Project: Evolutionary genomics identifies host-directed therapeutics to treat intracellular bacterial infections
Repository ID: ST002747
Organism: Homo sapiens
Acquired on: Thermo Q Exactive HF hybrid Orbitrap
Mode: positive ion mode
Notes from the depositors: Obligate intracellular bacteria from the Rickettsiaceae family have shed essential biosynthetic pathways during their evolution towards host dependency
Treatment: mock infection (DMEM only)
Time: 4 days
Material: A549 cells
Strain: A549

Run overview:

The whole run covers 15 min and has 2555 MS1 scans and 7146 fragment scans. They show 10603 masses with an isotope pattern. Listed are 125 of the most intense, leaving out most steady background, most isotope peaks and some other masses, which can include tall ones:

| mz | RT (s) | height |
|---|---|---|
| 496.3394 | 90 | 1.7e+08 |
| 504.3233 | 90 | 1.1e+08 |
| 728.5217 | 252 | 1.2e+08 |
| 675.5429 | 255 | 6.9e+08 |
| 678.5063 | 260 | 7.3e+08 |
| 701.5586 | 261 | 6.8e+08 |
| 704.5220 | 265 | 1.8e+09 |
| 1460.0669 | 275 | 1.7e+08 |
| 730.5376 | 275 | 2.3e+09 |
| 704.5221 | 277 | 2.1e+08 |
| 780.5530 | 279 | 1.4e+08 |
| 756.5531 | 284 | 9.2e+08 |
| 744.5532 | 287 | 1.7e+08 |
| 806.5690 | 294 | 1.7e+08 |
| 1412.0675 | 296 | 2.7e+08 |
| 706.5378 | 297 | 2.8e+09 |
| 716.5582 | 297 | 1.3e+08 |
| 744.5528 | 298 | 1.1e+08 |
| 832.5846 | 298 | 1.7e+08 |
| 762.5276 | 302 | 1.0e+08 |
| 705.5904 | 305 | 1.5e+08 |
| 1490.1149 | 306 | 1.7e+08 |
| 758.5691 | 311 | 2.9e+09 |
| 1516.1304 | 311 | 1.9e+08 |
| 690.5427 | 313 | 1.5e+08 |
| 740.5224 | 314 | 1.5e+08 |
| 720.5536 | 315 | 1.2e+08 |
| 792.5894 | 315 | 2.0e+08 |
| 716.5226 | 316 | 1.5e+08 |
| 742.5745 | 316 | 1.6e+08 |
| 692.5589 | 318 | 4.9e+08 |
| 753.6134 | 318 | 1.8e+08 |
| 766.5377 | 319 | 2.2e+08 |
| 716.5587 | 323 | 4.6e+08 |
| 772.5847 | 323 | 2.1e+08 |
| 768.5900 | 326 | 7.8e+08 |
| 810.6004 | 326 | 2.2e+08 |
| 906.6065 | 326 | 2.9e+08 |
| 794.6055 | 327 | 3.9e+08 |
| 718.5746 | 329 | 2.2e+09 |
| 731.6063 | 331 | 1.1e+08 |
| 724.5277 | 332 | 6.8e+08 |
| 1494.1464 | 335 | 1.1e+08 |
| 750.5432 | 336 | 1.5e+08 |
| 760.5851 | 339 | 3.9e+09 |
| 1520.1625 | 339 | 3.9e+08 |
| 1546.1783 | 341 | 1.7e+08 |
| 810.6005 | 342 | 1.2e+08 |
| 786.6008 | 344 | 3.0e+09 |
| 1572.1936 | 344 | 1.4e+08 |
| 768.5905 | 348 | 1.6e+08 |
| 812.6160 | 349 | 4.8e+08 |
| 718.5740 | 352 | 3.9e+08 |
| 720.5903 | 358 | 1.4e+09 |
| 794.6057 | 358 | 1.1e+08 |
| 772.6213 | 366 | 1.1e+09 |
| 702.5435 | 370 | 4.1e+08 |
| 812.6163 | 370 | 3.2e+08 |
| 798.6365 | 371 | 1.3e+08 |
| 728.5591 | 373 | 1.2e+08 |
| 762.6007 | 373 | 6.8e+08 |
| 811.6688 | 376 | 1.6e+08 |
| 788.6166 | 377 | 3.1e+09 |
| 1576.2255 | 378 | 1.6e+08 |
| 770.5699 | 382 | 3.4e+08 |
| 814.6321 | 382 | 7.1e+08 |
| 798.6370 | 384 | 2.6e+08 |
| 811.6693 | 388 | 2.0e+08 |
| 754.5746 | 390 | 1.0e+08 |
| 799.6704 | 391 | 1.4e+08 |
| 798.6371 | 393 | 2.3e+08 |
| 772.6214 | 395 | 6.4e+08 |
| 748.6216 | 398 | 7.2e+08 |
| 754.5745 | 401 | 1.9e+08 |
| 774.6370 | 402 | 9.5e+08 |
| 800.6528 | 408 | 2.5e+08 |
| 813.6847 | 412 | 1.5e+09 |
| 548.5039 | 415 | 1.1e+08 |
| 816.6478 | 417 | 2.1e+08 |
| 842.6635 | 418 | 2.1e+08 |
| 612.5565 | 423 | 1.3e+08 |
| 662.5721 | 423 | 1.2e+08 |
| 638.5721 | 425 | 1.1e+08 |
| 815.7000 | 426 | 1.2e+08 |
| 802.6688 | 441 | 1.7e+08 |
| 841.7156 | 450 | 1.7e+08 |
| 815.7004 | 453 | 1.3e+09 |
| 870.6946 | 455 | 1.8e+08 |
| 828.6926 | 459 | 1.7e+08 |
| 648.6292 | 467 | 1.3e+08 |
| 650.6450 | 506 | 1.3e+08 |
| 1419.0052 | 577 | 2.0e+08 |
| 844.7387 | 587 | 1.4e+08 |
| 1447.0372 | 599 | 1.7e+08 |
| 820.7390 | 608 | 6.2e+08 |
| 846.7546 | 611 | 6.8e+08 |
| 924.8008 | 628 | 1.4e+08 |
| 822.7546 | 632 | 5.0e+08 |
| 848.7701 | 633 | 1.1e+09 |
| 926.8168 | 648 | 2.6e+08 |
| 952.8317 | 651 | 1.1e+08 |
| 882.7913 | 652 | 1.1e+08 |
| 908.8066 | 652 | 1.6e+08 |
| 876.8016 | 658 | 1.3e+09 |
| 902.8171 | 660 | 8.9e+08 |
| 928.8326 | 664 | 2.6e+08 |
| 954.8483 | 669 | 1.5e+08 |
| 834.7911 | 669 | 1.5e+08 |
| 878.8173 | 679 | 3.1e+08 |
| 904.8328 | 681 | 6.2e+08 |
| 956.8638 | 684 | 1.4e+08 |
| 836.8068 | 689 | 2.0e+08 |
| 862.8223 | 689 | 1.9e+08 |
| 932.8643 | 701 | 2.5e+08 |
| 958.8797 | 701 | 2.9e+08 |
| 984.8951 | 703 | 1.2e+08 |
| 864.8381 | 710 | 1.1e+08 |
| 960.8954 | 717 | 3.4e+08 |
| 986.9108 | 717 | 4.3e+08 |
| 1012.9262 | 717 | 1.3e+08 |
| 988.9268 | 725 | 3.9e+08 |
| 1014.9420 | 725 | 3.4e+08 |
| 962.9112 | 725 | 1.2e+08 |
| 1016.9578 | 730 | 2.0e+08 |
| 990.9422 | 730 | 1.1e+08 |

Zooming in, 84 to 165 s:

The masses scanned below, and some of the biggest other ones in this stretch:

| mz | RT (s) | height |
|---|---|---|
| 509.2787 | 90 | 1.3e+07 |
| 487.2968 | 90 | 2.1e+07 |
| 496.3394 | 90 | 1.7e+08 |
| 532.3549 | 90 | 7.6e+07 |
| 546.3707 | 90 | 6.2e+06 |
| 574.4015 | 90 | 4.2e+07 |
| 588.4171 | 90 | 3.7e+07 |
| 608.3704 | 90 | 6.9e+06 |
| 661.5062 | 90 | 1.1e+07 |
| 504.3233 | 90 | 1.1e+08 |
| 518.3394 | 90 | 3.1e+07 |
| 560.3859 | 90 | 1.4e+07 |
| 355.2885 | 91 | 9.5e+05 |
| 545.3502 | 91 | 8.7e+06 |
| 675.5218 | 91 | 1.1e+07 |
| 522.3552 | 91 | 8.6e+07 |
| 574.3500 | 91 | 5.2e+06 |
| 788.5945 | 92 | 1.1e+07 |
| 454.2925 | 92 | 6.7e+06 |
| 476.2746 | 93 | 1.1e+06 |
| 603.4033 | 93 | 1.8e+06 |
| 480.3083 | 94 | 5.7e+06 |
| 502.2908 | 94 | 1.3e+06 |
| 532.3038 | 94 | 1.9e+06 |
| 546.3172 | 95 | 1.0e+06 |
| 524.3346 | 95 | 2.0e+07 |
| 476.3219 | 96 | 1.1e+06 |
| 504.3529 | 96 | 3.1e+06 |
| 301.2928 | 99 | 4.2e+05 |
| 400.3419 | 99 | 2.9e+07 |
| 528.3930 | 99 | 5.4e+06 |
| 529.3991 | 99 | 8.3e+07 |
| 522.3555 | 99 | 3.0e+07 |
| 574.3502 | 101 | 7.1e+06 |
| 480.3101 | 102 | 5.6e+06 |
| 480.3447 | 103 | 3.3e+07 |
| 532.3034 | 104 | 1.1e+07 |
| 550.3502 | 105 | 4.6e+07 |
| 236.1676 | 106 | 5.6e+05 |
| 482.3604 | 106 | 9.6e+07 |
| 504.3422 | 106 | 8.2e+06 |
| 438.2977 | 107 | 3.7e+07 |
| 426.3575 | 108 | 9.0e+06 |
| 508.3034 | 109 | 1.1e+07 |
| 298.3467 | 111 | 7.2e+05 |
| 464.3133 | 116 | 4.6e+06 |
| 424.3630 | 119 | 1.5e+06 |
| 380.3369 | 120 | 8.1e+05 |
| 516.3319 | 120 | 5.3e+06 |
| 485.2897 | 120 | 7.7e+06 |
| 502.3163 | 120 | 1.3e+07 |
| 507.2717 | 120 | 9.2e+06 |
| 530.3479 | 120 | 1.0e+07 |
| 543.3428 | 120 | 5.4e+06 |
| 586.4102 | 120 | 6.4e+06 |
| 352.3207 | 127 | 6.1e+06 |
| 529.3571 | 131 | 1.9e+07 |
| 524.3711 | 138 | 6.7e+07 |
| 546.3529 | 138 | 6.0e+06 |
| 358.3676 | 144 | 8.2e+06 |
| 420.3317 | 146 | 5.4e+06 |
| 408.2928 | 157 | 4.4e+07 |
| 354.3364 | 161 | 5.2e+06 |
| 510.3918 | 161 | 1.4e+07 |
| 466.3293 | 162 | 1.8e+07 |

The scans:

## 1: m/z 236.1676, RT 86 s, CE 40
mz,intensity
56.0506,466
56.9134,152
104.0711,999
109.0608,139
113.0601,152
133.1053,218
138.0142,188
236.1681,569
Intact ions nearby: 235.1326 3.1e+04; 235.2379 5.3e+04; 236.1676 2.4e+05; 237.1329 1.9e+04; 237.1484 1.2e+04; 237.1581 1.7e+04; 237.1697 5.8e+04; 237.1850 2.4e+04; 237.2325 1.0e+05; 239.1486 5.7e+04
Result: By mass alone: 104.0711 C4H10NO2+. No formula scored well. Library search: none.

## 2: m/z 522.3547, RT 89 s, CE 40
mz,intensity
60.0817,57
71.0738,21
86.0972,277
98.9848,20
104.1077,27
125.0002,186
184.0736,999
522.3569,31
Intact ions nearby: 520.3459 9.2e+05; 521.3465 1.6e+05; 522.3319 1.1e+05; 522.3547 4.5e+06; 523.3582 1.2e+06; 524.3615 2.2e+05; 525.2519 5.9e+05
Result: [M+H]+ of LPC 18:1, C26H52NO7P (rule-based lipid annotation). Double-bond position and branching are not determined.
Fragment ions:
  60.0817 = C3H10N+
  86.0972 = C5H12N+
  125.0002 = C2H6O4P+
  184.0736 = C5H15NO4P+
  522.3569 = precursor

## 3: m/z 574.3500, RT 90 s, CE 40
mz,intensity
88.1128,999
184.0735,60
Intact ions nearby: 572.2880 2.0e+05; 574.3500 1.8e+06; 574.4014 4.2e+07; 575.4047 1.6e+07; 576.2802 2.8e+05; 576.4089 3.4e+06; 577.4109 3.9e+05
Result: Ranked ion formulas (unconfirmed): C29H53NO8P+ 0.85; C34H49NNaO5+ 0.11. If right, neutral C29H52NO8P, [M+H]+. Assuming C29H53NO8P+: assigned ions: 184.0735 C5H15NO4P+, 88.1128 C5H14N+. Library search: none. The spectrum may be mixed.

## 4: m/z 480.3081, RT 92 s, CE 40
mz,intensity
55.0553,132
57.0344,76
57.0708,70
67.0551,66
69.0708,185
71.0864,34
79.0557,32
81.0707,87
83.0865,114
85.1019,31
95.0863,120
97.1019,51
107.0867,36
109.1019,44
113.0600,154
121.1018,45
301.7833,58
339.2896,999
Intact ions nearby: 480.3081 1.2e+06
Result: lysophosphatidylethanolamine; LPE 18:1; C23H46NO7P; [M+H]+.
Fragment ions:
  55.0553 = C4H7+
  57.0344 = C3H5O+
  57.0708 = C4H9+
  67.0551 = C5H7+
  69.0708 = C5H9+
  81.0707 = C6H9+
  83.0865 = C6H11+
  95.0863 = C7H11+
  97.1019 = C7H13+
  109.1019 = C8H13+
  113.0600 = C6H9O2+
  121.1018 = C9H13+

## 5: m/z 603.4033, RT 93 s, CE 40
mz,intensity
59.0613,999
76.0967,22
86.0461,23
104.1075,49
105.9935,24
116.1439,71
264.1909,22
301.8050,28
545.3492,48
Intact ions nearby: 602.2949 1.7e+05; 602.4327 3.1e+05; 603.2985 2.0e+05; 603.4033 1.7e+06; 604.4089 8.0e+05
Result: By mass alone: 116.1439 C7H18N+, 59.0613 C2H7N2+. No formula scored well. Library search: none.

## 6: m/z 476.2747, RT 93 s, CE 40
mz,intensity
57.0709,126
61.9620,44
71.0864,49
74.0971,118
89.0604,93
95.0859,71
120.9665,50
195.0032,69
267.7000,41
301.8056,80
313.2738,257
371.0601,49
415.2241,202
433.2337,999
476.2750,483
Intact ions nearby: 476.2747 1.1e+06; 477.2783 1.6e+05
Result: A weak lead: LPE 16:0, C21H44NO7P, [M+Na]+.
Fragment ions:
  57.0709 = C4H9+
  71.0864 = C5H11+
  74.0971 = C4H12N+
  89.0604 = C4H9O2+
  95.0859 = C7H11+
  195.0032 = C3H9NaO6P+
  415.2241 = C19H37NaO6P+ (loss of C2H7NO)
  433.2337 = C19H39NaO7P+ (loss of C2H5N)
  476.2750 = precursor

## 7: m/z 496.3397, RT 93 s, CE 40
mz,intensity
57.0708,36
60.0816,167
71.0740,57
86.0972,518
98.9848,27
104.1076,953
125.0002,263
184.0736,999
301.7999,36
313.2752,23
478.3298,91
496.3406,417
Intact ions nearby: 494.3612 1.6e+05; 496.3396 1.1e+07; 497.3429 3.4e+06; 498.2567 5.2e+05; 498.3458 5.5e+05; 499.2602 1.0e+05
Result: lysophosphatidylcholine; LPC 16:0; C24H50NO7P; [M+H]+.
Fragment ions:
  60.0816 = C3H10N+
  86.0972 = C5H12N+
  104.1076 = C5H14NO+
  125.0002 = C2H6O4P+
  184.0736 = C5H15NO4P+
  496.3406 = precursor

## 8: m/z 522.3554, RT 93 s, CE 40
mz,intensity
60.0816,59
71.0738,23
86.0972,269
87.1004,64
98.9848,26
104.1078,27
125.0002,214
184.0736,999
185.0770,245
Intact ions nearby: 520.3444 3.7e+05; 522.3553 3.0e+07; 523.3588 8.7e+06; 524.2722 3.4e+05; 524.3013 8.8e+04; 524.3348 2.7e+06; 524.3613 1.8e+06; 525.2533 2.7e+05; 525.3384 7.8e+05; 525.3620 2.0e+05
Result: Fragments are those of a lysophosphatidylcholine. Mass fits LPC 18:1, C26H52NO7P, as [M+H]+.
Fragment ions:
  60.0816 = C3H10N+
  86.0972 = C5H12N+
  125.0002 = C2H6O4P+
  184.0736 = C5H15NO4P+

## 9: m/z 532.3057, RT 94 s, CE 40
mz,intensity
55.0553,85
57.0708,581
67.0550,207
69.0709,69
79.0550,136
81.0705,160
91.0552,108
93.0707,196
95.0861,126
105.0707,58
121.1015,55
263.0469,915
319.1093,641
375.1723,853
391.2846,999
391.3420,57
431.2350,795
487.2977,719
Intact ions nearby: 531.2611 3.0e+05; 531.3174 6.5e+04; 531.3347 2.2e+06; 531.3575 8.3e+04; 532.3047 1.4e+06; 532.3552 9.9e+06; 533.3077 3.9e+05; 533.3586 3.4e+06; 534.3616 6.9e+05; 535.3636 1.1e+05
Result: Best ion formula, uncertain: C26H47NO8P+. This scan alone may not settle the call. The spectrum may be mixed.

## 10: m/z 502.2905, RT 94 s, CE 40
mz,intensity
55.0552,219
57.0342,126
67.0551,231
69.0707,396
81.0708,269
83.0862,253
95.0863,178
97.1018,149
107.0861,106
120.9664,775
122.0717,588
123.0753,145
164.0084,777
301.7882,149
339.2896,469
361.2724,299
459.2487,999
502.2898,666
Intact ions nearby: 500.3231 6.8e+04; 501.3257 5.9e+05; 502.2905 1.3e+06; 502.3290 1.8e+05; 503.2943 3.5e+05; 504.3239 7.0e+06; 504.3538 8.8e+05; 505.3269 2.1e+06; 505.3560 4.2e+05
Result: Neutral losses: C2H8NO4P to 361.2724. By mass alone: 122.0717 C6H8N3+, 107.0861 C8H11+, 97.1018 C7H13+, 95.0863 C7H11+, 83.0862 C6H11+, 81.0708 C6H9+, 69.0707 C5H9+, 67.0551 C5H7+, 57.0342 C3H5O+. No formula scored well. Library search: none.

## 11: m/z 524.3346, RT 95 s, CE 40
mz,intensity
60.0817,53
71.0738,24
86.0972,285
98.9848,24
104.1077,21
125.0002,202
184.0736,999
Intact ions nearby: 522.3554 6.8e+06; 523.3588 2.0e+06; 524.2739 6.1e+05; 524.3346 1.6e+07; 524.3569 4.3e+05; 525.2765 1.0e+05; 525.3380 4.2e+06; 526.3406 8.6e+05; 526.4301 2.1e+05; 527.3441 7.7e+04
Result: Likely formula C25H50NO8P ([M+H]+, ion C25H51NO8P+).
Fragment ions:
  60.0817 = C3H10N+
  86.0972 = C5H12N+
  125.0002 = C2H6O4P+
  184.0736 = C5H15NO4P+

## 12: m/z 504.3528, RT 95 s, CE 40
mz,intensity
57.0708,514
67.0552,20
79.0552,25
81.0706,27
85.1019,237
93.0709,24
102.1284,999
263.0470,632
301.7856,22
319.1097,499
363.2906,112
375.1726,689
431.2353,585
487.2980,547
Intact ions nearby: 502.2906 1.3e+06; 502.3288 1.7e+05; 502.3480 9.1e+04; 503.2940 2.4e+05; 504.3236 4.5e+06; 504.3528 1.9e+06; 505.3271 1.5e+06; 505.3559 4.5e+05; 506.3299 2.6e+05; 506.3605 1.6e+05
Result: By mass alone: 102.1284 C6H16N+, 85.1019 C6H13+, 57.0708 C4H9+. No formula scored well. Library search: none. The spectrum may be mixed.

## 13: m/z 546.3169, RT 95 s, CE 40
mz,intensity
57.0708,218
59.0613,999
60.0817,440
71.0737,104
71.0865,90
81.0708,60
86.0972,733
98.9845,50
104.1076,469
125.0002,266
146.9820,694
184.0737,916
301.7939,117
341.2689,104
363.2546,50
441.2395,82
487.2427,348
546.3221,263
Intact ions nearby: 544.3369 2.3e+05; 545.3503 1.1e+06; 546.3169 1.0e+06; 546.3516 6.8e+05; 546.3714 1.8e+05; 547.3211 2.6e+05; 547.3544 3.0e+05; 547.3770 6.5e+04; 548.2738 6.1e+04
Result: Elutes with scan 11, and the two masses fit one molecule, C25H50NO8P, as [M+H]+ there and [M+Na]+ here. The ion is then C25H50NNaO8P+.
Fragment ions:
  57.0708 = C4H9+
  60.0817 = C3H10N+
  71.0865 = C5H11+
  81.0708 = C6H9+
  86.0972 = C5H12N+
  104.1076 = C5H14NO+
  146.9820 = C2H5NaO4P+
  341.2689 = C18H38NaO4+
  363.2546 = C22H35O4+
  441.2395 = C21H39NaO6P+ (loss of C4H11NO2)
  546.3221 = precursor

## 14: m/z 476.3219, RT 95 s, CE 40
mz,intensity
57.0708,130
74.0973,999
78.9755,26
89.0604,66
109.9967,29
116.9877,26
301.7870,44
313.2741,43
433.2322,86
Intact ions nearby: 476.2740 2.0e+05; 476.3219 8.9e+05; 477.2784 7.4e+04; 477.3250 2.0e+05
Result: Ranked ion formulas (unconfirmed): C24H46NO8+ 0.54. Assuming C24H46NO8+: assigned product ions: 89.0604 C4H9O2+, 57.0708 C4H9+. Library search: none.

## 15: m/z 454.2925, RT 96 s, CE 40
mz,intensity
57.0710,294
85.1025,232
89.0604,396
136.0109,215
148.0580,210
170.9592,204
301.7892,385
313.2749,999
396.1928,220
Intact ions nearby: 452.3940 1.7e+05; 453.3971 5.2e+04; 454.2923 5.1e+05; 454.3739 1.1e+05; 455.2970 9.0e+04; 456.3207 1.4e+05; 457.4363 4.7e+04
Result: Elutes with scan 6, and the two masses fit one molecule, C21H44NO7P, as [M+Na]+ there and [M+H]+ here. Lipid: LPE 16:0 (C21H44NO7P, [M+H]+).
Fragment ions:
  57.0710 = C4H9+
  85.1025 = C6H13+
  89.0604 = C4H9O2+
  313.2749 = C19H37O3+ (loss of C2H8NO4P)

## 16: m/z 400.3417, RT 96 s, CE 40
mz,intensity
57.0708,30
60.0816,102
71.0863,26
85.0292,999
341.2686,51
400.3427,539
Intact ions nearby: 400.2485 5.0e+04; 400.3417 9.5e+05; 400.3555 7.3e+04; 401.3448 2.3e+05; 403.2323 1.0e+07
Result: Ion formula C23H46NO4+; adduct and structure open. Class: Fatty Acyls.
Fragment ions:
  60.0816 = C3H10N+
  85.0292 = C4H5O2+
  400.3427 = precursor

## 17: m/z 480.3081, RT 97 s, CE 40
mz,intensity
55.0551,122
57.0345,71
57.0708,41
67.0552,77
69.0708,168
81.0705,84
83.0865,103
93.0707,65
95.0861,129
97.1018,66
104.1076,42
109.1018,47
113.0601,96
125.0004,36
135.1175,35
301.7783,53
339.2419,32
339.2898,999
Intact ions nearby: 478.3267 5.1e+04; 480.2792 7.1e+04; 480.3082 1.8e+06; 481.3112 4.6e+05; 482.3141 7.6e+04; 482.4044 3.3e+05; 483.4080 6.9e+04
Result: [M+H]+ of LPE 18:1, C23H46NO7P (rule-based lipid annotation).
Fragment ions:
  55.0551 = C4H7+
  57.0345 = C3H5O+
  57.0708 = C4H9+
  67.0552 = C5H7+
  69.0708 = C5H9+
  81.0705 = C6H9+
  83.0865 = C6H11+
  93.0707 = C7H9+
  95.0861 = C7H11+
  97.1018 = C7H13+
  109.1018 = C8H13+
  113.0601 = C6H9O2+

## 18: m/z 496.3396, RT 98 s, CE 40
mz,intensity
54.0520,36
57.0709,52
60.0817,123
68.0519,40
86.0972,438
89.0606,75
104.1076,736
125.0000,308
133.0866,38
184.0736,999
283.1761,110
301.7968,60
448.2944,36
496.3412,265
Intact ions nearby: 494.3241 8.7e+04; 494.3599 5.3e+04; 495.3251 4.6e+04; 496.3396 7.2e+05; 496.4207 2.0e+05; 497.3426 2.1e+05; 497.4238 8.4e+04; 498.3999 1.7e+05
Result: LPC 16:0, C24H50NO7P, [M+H]+; lysophosphatidylcholine by its class-specific fragments. The spectrum gives chain length, not branching or attachment site.
Fragment ions:
  57.0709 = C4H9+
  60.0817 = C3H10N+
  86.0972 = C5H12N+
  104.1076 = C5H14NO+
  125.0000 = C2H6O4P+
  184.0736 = C5H15NO4P+
  496.3412 = precursor

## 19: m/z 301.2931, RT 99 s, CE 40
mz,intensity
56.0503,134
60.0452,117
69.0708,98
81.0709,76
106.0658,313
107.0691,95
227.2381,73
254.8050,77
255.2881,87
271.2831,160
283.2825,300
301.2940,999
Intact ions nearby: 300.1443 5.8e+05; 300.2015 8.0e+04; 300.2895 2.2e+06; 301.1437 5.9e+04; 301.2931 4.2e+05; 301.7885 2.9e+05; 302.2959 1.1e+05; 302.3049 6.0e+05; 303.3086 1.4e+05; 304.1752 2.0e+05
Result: Ion formula C18H38NO2+; adduct and structure open. The selected precursor is its M+1 isotope peak.

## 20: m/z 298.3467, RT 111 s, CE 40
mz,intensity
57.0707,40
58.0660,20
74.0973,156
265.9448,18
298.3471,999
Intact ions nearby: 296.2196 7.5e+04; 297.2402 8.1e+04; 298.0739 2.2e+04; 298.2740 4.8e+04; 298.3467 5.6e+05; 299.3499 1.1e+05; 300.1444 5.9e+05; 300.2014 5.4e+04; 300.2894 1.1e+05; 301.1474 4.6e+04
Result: Best ion formula, uncertain: C20H44N+.
Fragment ions:
  57.0707 = C4H9+
  58.0660 = C3H8N+
  74.0973 = C4H12N+
  298.3471 = precursor

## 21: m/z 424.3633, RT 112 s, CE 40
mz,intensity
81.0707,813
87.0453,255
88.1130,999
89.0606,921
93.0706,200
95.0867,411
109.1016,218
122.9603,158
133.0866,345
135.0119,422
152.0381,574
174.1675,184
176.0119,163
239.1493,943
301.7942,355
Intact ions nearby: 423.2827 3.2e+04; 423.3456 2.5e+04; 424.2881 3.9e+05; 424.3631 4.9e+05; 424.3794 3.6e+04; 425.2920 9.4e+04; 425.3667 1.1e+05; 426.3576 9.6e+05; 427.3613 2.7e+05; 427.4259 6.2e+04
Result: Best ion formula, uncertain: C22H50NO6+.
Fragment ions:
  81.0707 = C6H9+
  87.0453 = C4H7O2+
  93.0706 = C7H9+
  95.0867 = C7H11+
  109.1016 = C8H13+

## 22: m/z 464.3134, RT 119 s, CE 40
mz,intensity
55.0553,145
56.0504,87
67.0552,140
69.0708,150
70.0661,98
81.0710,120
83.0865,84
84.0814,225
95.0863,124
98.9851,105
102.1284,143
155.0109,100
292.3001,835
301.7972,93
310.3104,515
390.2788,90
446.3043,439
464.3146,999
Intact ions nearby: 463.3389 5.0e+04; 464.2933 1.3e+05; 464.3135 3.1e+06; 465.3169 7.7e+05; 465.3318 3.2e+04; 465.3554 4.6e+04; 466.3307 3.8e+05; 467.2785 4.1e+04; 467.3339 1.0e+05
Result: Likely formula C23H46NO6P ([M+H]+, ion C23H47NO6P+).
Fragment ions:
  55.0553 = C4H7+
  56.0504 = C3H6N+
  67.0552 = C5H7+
  69.0708 = C5H9+
  70.0661 = C4H8N+
  81.0710 = C6H9+
  83.0865 = C6H11+
  84.0814 = C5H10N+
  95.0863 = C7H11+
  98.9851 = H4O4P+
  102.1284 = C6H16N+
  155.0109 = C3H8O5P+
  390.2788 = C20H41NO4P+ (loss of C3H6O2)
  446.3043 = C23H45NO5P+ (loss of H2O)
  464.3146 = precursor
Candidates for C23H46NO6P [M+H]+, with the chance of each:
  CCCCCC=CCC=CCCCCCCCCNCCOP(=O)(O)OCC(O)CO (in silico) 13%
  something else 87%

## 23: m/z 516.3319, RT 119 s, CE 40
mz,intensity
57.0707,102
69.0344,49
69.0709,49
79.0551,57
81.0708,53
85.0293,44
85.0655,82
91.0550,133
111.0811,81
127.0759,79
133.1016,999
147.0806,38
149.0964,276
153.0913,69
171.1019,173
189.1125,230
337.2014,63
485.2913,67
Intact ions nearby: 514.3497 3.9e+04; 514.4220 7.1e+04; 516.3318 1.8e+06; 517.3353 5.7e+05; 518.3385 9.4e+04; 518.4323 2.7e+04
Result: Likely formula C30H42O6 ([M+NH4]+, ion C30H46NO6+).
Fragment ions:
  57.0707 = C4H9+
  69.0344 = C4H5O+
  69.0709 = C5H9+
  79.0551 = C6H7+
  81.0708 = C6H9+
  85.0293 = C4H5O2+
  85.0655 = C5H9O+
  91.0550 = C7H7+
  111.0811 = C7H11O+
  127.0759 = C7H11O2+
  133.1016 = C10H13+
  149.0964 = C10H13O+
  153.0913 = C9H13O2+
  171.1019 = C9H15O3+
  189.1125 = C9H17O4+
  485.2913 = C29H41O6+ (loss of CH5N)

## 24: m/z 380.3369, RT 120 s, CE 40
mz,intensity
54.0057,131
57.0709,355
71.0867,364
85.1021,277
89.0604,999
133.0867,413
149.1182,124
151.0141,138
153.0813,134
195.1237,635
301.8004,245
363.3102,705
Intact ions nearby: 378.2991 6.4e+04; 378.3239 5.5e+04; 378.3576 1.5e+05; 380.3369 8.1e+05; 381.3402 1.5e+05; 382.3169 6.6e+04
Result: Likely 3,6,9,12-Tetraoxatetracosan-1-ol, CCCCCCCCCCCCOCCOCCOCCOCCO or a close isomer (C20H42O5, [M+NH4]+). Class: Organooxygen compounds.
Fragment ions:
  57.0709 = C4H9+
  71.0867 = C5H11+
  85.1021 = C6H13+
  149.1182 = C7H17O3+
  195.1237 = C8H19O5+ (loss of C12H27N)

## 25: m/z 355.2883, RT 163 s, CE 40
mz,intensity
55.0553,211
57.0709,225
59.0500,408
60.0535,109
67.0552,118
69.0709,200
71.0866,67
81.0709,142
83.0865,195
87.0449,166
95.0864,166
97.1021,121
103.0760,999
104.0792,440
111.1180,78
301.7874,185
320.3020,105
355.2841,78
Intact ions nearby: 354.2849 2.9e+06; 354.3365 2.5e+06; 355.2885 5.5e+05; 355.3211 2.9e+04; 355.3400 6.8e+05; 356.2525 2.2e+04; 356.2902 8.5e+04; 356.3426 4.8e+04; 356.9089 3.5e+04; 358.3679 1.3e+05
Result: Likely formula C17H36O6 ([M+NH4]+, ion C17H40NO6+). Class: Organooxygen compounds. The selected precursor is its M+1 isotope peak. The spectrum may be mixed.

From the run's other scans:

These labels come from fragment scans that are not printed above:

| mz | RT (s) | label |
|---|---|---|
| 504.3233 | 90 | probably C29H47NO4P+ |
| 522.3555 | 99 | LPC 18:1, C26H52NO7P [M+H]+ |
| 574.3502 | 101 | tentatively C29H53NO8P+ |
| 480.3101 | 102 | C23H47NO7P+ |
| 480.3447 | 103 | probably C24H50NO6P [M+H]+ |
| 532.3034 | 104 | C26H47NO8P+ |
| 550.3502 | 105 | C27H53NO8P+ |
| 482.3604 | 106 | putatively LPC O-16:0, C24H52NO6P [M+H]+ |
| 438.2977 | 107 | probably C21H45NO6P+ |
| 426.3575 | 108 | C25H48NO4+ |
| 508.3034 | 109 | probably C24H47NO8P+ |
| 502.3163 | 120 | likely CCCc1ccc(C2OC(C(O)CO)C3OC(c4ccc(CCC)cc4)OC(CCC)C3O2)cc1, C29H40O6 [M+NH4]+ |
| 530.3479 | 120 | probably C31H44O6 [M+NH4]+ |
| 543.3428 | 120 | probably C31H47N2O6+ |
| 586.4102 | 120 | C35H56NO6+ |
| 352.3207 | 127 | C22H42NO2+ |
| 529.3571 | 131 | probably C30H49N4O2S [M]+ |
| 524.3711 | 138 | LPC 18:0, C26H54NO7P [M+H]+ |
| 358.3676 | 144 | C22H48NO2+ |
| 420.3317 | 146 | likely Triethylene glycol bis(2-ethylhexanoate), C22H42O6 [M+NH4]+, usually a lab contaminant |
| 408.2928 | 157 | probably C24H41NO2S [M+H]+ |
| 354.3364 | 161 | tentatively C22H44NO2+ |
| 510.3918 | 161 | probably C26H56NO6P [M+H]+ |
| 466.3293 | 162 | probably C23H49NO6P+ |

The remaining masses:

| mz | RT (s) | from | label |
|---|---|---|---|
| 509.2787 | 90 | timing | probably [M+Na]+ of the molecule that gives 504.3233 (C29H43O4P) |
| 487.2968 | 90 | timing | probably [M+H]+ of the molecule that gives 504.3233 (C29H43O4P) |
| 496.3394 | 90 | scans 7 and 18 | LPC 16:0, C24H50NO7P [M+H]+ |
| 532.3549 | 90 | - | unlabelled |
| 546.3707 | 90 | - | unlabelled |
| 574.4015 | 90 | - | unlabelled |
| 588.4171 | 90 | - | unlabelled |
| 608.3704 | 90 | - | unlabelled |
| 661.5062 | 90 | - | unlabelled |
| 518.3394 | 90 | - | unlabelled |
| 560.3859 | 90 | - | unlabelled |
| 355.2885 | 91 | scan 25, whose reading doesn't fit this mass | unlabelled |
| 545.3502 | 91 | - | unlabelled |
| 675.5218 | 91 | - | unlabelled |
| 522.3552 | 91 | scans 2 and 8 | LPC 18:1, C26H52NO7P [M+H]+ |
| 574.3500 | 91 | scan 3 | unlabelled |
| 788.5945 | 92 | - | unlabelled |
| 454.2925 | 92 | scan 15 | LPE 16:0, C21H44NO7P [M+H]+ |
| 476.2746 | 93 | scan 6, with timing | probably [M+Na]+ of the molecule that gives 454.2925 (LPE 16:0) |
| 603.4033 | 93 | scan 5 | unlabelled |
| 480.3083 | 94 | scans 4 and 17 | LPE 18:1, C23H46NO7P [M+H]+ |
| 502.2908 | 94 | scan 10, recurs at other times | unlabelled (perhaps background, or a peak's tail) |
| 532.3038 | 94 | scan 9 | tentatively C26H47NO8P+ (the spectrum may be mixed) |
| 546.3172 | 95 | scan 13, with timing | probably [M+Na]+ of the molecule that gives 524.3346 (C25H50NO8P) |
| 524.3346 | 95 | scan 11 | probably C25H50NO8P [M+H]+ |
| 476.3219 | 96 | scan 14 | unlabelled |
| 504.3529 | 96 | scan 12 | unlabelled |
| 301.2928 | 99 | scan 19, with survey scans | probably an isotope peak of 300.2894 |
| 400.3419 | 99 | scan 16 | C23H46NO4+ |
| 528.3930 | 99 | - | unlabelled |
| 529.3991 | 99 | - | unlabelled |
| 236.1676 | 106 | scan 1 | unlabelled |
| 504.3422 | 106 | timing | probably [M+Na]+ of the molecule that gives 482.3604 (putatively LPC O-16:0) |
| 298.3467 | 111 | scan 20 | tentatively C20H44N+ |
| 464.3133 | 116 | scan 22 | probably C23H46NO6P [M+H]+ |
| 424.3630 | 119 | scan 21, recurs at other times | tentatively C22H50NO6+ (perhaps background, or a peak's tail) |
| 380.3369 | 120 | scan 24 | likely 3,6,9,12-Tetraoxatetracosan-1-ol or an isomer, C20H42O5 [M+NH4]+, usually a lab contaminant |
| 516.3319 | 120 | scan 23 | probably C30H42O6 [M+NH4]+ |
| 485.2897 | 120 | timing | probably [M+H]+ of the molecule that gives 502.3163 (C29H40O6) |
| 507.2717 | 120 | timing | probably [M+Na]+ of the molecule that gives 502.3163 (C29H40O6) |
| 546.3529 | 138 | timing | probably [M+Na]+ of the molecule that gives 524.3711 (LPC 18:0) |

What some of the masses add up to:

- At 90 s, 3 masses probably come from one molecule, C29H43O4P: 504.3233 [M+NH4]+, 487.2968 [M+H]+ and 509.2787 [M+Na]+.
- At 92 s, 2 masses probably come from one molecule, LPE 16:0 (C21H44NO7P): 454.2925 [M+H]+ and 476.2746 [M+Na]+.
- At 95 s, 2 masses probably come from one molecule, C25H50NO8P: 524.3346 [M+H]+ and 546.3172 [M+Na]+.
- At 106 s, 2 masses probably come from one molecule, putatively LPC O-16:0 (C24H52NO6P): 482.3604 [M+H]+ and 504.3422 [M+Na]+.
- At 120 s, 3 masses probably come from one molecule, likely CCCc1ccc(C2OC(C(O)CO)C3OC(c4ccc(CCC)cc4)OC(CCC)C3O2)cc1 (C29H40O6): 502.3163 [M+NH4]+, 485.2897 [M+H]+ and 507.2717 [M+Na]+.
- At 138 s, 2 masses probably come from one molecule, LPC 18:0 (C26H54NO7P): 524.3711 [M+H]+ and 546.3529 [M+Na]+.